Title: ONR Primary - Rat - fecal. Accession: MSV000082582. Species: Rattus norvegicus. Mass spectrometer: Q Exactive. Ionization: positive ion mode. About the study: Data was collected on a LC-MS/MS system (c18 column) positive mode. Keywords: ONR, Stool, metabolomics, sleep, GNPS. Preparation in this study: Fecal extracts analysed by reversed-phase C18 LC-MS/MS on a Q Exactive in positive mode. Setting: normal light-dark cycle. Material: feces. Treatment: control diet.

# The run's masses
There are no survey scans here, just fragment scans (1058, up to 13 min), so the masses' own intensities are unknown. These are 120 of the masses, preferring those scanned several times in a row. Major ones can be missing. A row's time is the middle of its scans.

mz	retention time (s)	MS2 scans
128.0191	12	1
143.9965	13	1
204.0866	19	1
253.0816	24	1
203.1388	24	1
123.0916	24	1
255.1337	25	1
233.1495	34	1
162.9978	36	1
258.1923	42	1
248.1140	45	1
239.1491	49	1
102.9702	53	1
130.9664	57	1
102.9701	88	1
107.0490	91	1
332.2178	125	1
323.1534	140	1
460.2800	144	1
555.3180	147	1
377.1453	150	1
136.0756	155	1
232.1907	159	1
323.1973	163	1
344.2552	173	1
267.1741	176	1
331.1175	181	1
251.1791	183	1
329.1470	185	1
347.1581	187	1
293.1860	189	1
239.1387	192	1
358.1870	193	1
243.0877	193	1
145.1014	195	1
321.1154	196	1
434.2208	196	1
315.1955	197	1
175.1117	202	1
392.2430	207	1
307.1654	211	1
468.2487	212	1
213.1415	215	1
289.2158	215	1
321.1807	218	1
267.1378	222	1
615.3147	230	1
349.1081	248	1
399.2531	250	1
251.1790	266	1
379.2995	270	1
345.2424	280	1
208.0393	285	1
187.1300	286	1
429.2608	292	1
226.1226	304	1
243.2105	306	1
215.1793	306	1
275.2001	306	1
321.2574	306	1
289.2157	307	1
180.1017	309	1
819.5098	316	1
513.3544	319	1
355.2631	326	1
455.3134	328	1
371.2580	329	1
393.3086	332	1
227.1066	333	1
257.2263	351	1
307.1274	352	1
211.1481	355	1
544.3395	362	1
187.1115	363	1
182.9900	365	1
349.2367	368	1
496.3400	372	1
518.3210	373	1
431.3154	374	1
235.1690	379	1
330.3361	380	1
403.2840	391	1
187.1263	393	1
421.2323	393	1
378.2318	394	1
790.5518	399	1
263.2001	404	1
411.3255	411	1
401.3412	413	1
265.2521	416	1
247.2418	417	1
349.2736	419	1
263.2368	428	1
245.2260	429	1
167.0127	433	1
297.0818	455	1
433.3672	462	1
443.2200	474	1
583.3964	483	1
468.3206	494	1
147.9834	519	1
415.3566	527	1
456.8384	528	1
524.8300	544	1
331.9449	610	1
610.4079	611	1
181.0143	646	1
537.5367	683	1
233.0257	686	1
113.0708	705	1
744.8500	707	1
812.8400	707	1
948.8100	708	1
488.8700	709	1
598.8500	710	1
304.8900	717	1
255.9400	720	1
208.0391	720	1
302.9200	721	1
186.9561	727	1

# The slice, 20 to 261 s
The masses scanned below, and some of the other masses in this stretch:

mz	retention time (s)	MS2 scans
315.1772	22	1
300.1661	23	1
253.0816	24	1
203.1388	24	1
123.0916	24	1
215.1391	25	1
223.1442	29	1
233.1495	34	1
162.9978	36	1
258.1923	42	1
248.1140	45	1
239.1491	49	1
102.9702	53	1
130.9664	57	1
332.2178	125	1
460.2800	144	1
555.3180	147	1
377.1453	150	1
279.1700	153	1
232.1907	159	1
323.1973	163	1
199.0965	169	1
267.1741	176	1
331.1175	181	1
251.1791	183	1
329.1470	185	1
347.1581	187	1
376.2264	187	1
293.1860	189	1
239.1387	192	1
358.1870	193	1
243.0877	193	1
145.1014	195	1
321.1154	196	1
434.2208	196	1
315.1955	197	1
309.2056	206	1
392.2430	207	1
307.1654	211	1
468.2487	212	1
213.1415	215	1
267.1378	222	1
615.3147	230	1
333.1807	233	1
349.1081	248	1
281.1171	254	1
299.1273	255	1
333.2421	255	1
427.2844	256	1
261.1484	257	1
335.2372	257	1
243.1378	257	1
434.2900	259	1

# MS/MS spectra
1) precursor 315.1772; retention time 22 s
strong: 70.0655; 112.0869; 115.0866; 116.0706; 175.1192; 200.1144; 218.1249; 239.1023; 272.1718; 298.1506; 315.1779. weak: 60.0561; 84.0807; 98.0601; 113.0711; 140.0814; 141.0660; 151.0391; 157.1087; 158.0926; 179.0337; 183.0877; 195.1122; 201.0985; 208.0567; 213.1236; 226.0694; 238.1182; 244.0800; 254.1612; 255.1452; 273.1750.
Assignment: Ion C12H23N6O4+, likely [M+H]+ of C12H22N6O4; structure open. Class: Polypeptides.

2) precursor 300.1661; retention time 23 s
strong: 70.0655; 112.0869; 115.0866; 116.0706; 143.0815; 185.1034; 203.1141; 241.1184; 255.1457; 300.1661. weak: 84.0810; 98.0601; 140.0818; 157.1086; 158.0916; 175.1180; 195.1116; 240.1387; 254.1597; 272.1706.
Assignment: Ion C12H22N5O4+, likely [M+H]+ of C12H21N5O4; structure open.
Ranked candidates for C12H21N5O4 [M+H]+: N=C(N)NCCCC(NC=O)C(=O)N1CCCC1C(=O)O (in silico), p=15%; something else, p=85%

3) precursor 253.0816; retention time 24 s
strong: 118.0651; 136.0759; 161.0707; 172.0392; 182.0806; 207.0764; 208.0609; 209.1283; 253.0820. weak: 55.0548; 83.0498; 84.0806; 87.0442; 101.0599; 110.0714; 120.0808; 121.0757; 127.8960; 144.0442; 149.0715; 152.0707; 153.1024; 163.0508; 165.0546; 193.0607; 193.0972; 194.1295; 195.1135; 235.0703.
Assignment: Assigned ions: 207.0764 C10H11N2O3+, 161.0707 C9H9N2O+, 136.0759 C8H10NO+. Ion C11H13N2O5+, likely [M+H]+ of C11H12N2O5; structure open.
Ranked candidates for C11H12N2O5 [M+H]+: NC(=O)C(=O)NC(Cc1ccc(O)cc1)C(=O)O (in silico), p=13%; something else, p=87%

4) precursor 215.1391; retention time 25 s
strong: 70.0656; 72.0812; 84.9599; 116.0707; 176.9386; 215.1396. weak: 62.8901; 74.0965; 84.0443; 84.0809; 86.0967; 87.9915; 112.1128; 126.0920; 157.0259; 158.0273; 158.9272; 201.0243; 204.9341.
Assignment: Assigned ions: 116.0707 C5H10NO2+, 72.0812 C4H10N+, 70.0656 C4H8N+. Ion C10H19N2O3+, likely [M+H]+ of C10H18N2O3; structure open. Class: Carboxylic acids and derivatives.
Ranked candidates for C10H18N2O3 [M+H]+: Valylproline, CC(C)C(N)C(=O)N1CCCC1C(=O)O, p=13%; 1-[(2S)-2-aminopentanoyl]pyrrolidine-2-carboxylic acid, CCCC(N)C(=O)N1CCCC1C(=O)O (in silico), p=5%; something else, p=82%

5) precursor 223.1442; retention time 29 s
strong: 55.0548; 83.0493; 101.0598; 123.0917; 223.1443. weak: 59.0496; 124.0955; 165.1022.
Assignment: Ion formula probably C12H19N2O2+.

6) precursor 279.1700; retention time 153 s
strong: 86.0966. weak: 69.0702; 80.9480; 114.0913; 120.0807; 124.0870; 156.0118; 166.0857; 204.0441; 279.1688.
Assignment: Ion C15H23N2O3+, likely [M+H]+ of C15H22N2O3; structure open. Class: Carboxylic acids and derivatives.
Ranked candidates for C15H22N2O3 [M+H]+: H-Ile-Phe, CCC(C)C(N)C(=O)NC(Cc1ccccc1)C(=O)O, p=16%; H-Leu-Phe-OH, CC(C)CC(N)C(=O)NC(Cc1ccccc1)C(=O)O, p=12%; something else, p=72%

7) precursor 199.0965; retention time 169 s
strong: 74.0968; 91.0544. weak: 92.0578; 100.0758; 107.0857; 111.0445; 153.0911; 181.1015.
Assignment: Peaks explained: 153.0911 C9H13O2+, 107.0857 C8H11+, 91.0544 C7H7+. Ion C10H15O4+, likely [M+H]+ of C10H14O4; structure open.

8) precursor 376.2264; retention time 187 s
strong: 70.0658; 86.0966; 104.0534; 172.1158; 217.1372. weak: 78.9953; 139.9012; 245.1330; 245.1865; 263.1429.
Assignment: Ion C17H34N3O4S+, likely [M+H]+ of C17H33N3O4S; structure open. Class: Carboxylic acids and derivatives.

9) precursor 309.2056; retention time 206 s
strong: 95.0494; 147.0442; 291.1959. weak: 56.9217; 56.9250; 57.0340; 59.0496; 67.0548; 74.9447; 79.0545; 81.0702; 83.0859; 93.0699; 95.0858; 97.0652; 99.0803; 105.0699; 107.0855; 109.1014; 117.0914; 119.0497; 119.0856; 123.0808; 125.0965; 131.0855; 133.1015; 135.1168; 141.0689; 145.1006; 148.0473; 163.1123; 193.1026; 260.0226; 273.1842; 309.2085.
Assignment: Assigned ions: 291.1959 C18H27O3+, 147.0442 C9H7O2+, 95.0494 C6H7O+. Composition C18H29O4+; not identified further.

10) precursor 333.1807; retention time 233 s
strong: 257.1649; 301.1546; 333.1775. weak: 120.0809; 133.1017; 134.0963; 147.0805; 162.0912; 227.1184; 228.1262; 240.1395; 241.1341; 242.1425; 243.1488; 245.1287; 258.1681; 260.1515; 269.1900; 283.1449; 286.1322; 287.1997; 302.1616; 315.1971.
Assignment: Ion C18H25N2O4+, likely [M+H]+ of C18H24N2O4; structure open.

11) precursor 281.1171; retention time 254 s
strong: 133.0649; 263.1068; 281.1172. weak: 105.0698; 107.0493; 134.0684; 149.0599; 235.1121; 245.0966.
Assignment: Composition C18H17O3+; not identified further. Class: Furanoid lignans.

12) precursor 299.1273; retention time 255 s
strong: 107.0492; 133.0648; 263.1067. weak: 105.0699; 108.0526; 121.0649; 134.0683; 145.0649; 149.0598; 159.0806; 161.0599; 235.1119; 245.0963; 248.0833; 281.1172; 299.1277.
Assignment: Neutral formula C18H18O4 ([M+H]+); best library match Enterolactone, SMILES O=C1OCC(Cc2cccc(O)c2)C1Cc1cccc(O)c1. Compound class: Lignans, neolignans and related compounds > Furanoid lignans.

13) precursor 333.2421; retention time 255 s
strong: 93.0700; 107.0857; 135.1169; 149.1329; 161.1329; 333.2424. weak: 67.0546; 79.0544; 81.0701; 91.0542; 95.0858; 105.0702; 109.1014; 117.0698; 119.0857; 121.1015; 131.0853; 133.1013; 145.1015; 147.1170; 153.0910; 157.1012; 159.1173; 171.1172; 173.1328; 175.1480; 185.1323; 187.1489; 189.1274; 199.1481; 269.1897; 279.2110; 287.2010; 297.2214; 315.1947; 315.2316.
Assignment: Fragment formulas: 149.1329 C11H17+, 107.0857 C8H11+, 93.0700 C7H9+. Ion C21H33O3+, likely [M+H]+ of C21H32O3; structure open. Class: Steroids and steroid derivatives.
Ranked candidates for C21H32O3 [M+H]+: CC12CCC3C(CCC4CC(O)CCC43C)C1CC=C2C(=O)CO (in silico), p=10%; Alfaxalone, CC(=O)C1CCC2C3CCC4CC(O)CCC4(C)C3C(=O)CC12C, p=7%; CC(=O)C1=CC(O)C2C3CCC4CC(O)CCC4(C)C3CCC12C, p=6%; CC(=O)C1CC2C3CCC4CC(O)CCC4(C)C3CCC2(C)C1=O, p=4%; CC(=O)C12OC1CC1C3CCC4CC(O)CCC4(C)C3CCC12C, p=3%; something else, p=70%

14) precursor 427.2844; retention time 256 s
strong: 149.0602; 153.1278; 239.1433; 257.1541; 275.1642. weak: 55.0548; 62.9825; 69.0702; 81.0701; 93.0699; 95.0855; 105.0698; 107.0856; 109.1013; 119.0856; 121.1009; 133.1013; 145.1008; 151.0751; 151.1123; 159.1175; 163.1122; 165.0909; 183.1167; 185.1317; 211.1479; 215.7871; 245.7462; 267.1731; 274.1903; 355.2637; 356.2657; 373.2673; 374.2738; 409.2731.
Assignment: Ion formula probably C27H39O4+.

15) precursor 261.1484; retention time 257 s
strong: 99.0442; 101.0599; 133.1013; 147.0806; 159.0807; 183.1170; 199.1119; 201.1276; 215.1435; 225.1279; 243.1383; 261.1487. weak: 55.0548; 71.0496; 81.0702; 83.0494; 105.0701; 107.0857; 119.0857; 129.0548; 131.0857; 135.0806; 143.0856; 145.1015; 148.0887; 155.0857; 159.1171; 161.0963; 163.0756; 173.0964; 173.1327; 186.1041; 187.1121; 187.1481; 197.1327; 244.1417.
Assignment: Fragments: 243.1383 C16H19O2+, 215.1435 C15H19O+. Composition C16H21O3+; not identified further. Possibly formed in the source.

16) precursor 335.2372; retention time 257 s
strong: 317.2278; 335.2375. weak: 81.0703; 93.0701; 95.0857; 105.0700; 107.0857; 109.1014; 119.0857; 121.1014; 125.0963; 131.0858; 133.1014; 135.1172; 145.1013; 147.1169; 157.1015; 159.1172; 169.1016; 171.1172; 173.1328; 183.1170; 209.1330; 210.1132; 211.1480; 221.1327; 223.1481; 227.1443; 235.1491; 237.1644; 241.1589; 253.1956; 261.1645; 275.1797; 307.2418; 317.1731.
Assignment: Composition C24H31O+; not identified further. Possibly formed in the source.

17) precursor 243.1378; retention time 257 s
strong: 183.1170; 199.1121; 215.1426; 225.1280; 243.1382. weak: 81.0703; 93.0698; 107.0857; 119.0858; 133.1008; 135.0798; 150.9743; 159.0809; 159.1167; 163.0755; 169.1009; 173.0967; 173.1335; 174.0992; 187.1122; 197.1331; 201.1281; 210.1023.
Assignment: Composition C16H19O2+; not identified further.

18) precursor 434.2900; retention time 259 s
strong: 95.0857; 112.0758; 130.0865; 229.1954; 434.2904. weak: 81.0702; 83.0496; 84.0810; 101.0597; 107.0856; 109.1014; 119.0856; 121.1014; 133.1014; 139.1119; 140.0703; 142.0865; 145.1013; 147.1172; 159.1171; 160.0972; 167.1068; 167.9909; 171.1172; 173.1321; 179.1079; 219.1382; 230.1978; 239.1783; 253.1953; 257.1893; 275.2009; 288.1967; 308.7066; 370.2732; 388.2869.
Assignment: Assigned ions: 229.1954 C17H25+, 130.0865 C6H12NO2+, 95.0857 C7H11+. Composition C25H40NO5+; not identified further.

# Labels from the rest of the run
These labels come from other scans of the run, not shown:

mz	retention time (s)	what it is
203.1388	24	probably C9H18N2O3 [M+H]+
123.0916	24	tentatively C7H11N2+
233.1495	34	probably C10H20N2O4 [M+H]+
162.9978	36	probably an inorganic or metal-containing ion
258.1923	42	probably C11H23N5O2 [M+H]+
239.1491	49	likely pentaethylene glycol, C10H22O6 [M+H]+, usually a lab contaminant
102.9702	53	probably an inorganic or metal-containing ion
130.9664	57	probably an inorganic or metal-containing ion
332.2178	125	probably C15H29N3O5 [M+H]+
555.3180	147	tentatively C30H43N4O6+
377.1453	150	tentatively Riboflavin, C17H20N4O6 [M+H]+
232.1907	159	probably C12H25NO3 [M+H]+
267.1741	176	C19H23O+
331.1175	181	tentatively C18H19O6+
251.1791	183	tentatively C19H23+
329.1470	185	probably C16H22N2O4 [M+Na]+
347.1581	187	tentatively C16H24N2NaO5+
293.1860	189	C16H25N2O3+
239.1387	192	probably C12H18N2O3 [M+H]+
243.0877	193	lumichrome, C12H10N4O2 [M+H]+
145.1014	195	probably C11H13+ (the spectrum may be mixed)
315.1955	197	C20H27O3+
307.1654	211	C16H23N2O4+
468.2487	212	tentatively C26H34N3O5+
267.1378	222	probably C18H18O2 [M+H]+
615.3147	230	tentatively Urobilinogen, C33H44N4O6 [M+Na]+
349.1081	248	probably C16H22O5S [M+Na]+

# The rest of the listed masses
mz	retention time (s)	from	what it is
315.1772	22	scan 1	probably C12H22N6O4 [M+H]+
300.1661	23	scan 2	probably C12H21N5O4 [M+H]+
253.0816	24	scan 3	probably C11H12N2O5 [M+H]+
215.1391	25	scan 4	probably C10H18N2O3 [M+H]+
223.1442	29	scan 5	tentatively C12H19N2O2+
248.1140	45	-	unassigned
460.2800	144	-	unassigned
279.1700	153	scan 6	probably C15H22N2O3 [M+H]+
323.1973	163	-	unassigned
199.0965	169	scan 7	probably C10H14O4 [M+H]+
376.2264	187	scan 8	probably C17H33N3O4S [M+H]+
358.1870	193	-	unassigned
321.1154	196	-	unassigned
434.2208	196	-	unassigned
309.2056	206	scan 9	C18H29O4+
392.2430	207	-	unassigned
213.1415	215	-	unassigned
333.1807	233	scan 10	probably C18H24N2O4 [M+H]+
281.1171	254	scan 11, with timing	probably [M+H-H2O]+ of the molecule that gives 299.1273 (putatively Enterolactone)
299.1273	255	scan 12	putatively Enterolactone, C18H18O4 [M+H]+
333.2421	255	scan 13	probably C21H32O3 [M+H]+
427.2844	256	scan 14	tentatively C27H39O4+
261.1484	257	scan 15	C16H21O3+
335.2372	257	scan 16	C24H31O+
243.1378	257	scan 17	C16H19O2+
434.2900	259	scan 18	C25H40NO5+

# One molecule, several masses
- At 255 s, 2 masses probably come from one molecule, putatively Enterolactone (C18H18O4): 299.1273 [M+H]+ and 281.1171 [M+H-H2O]+.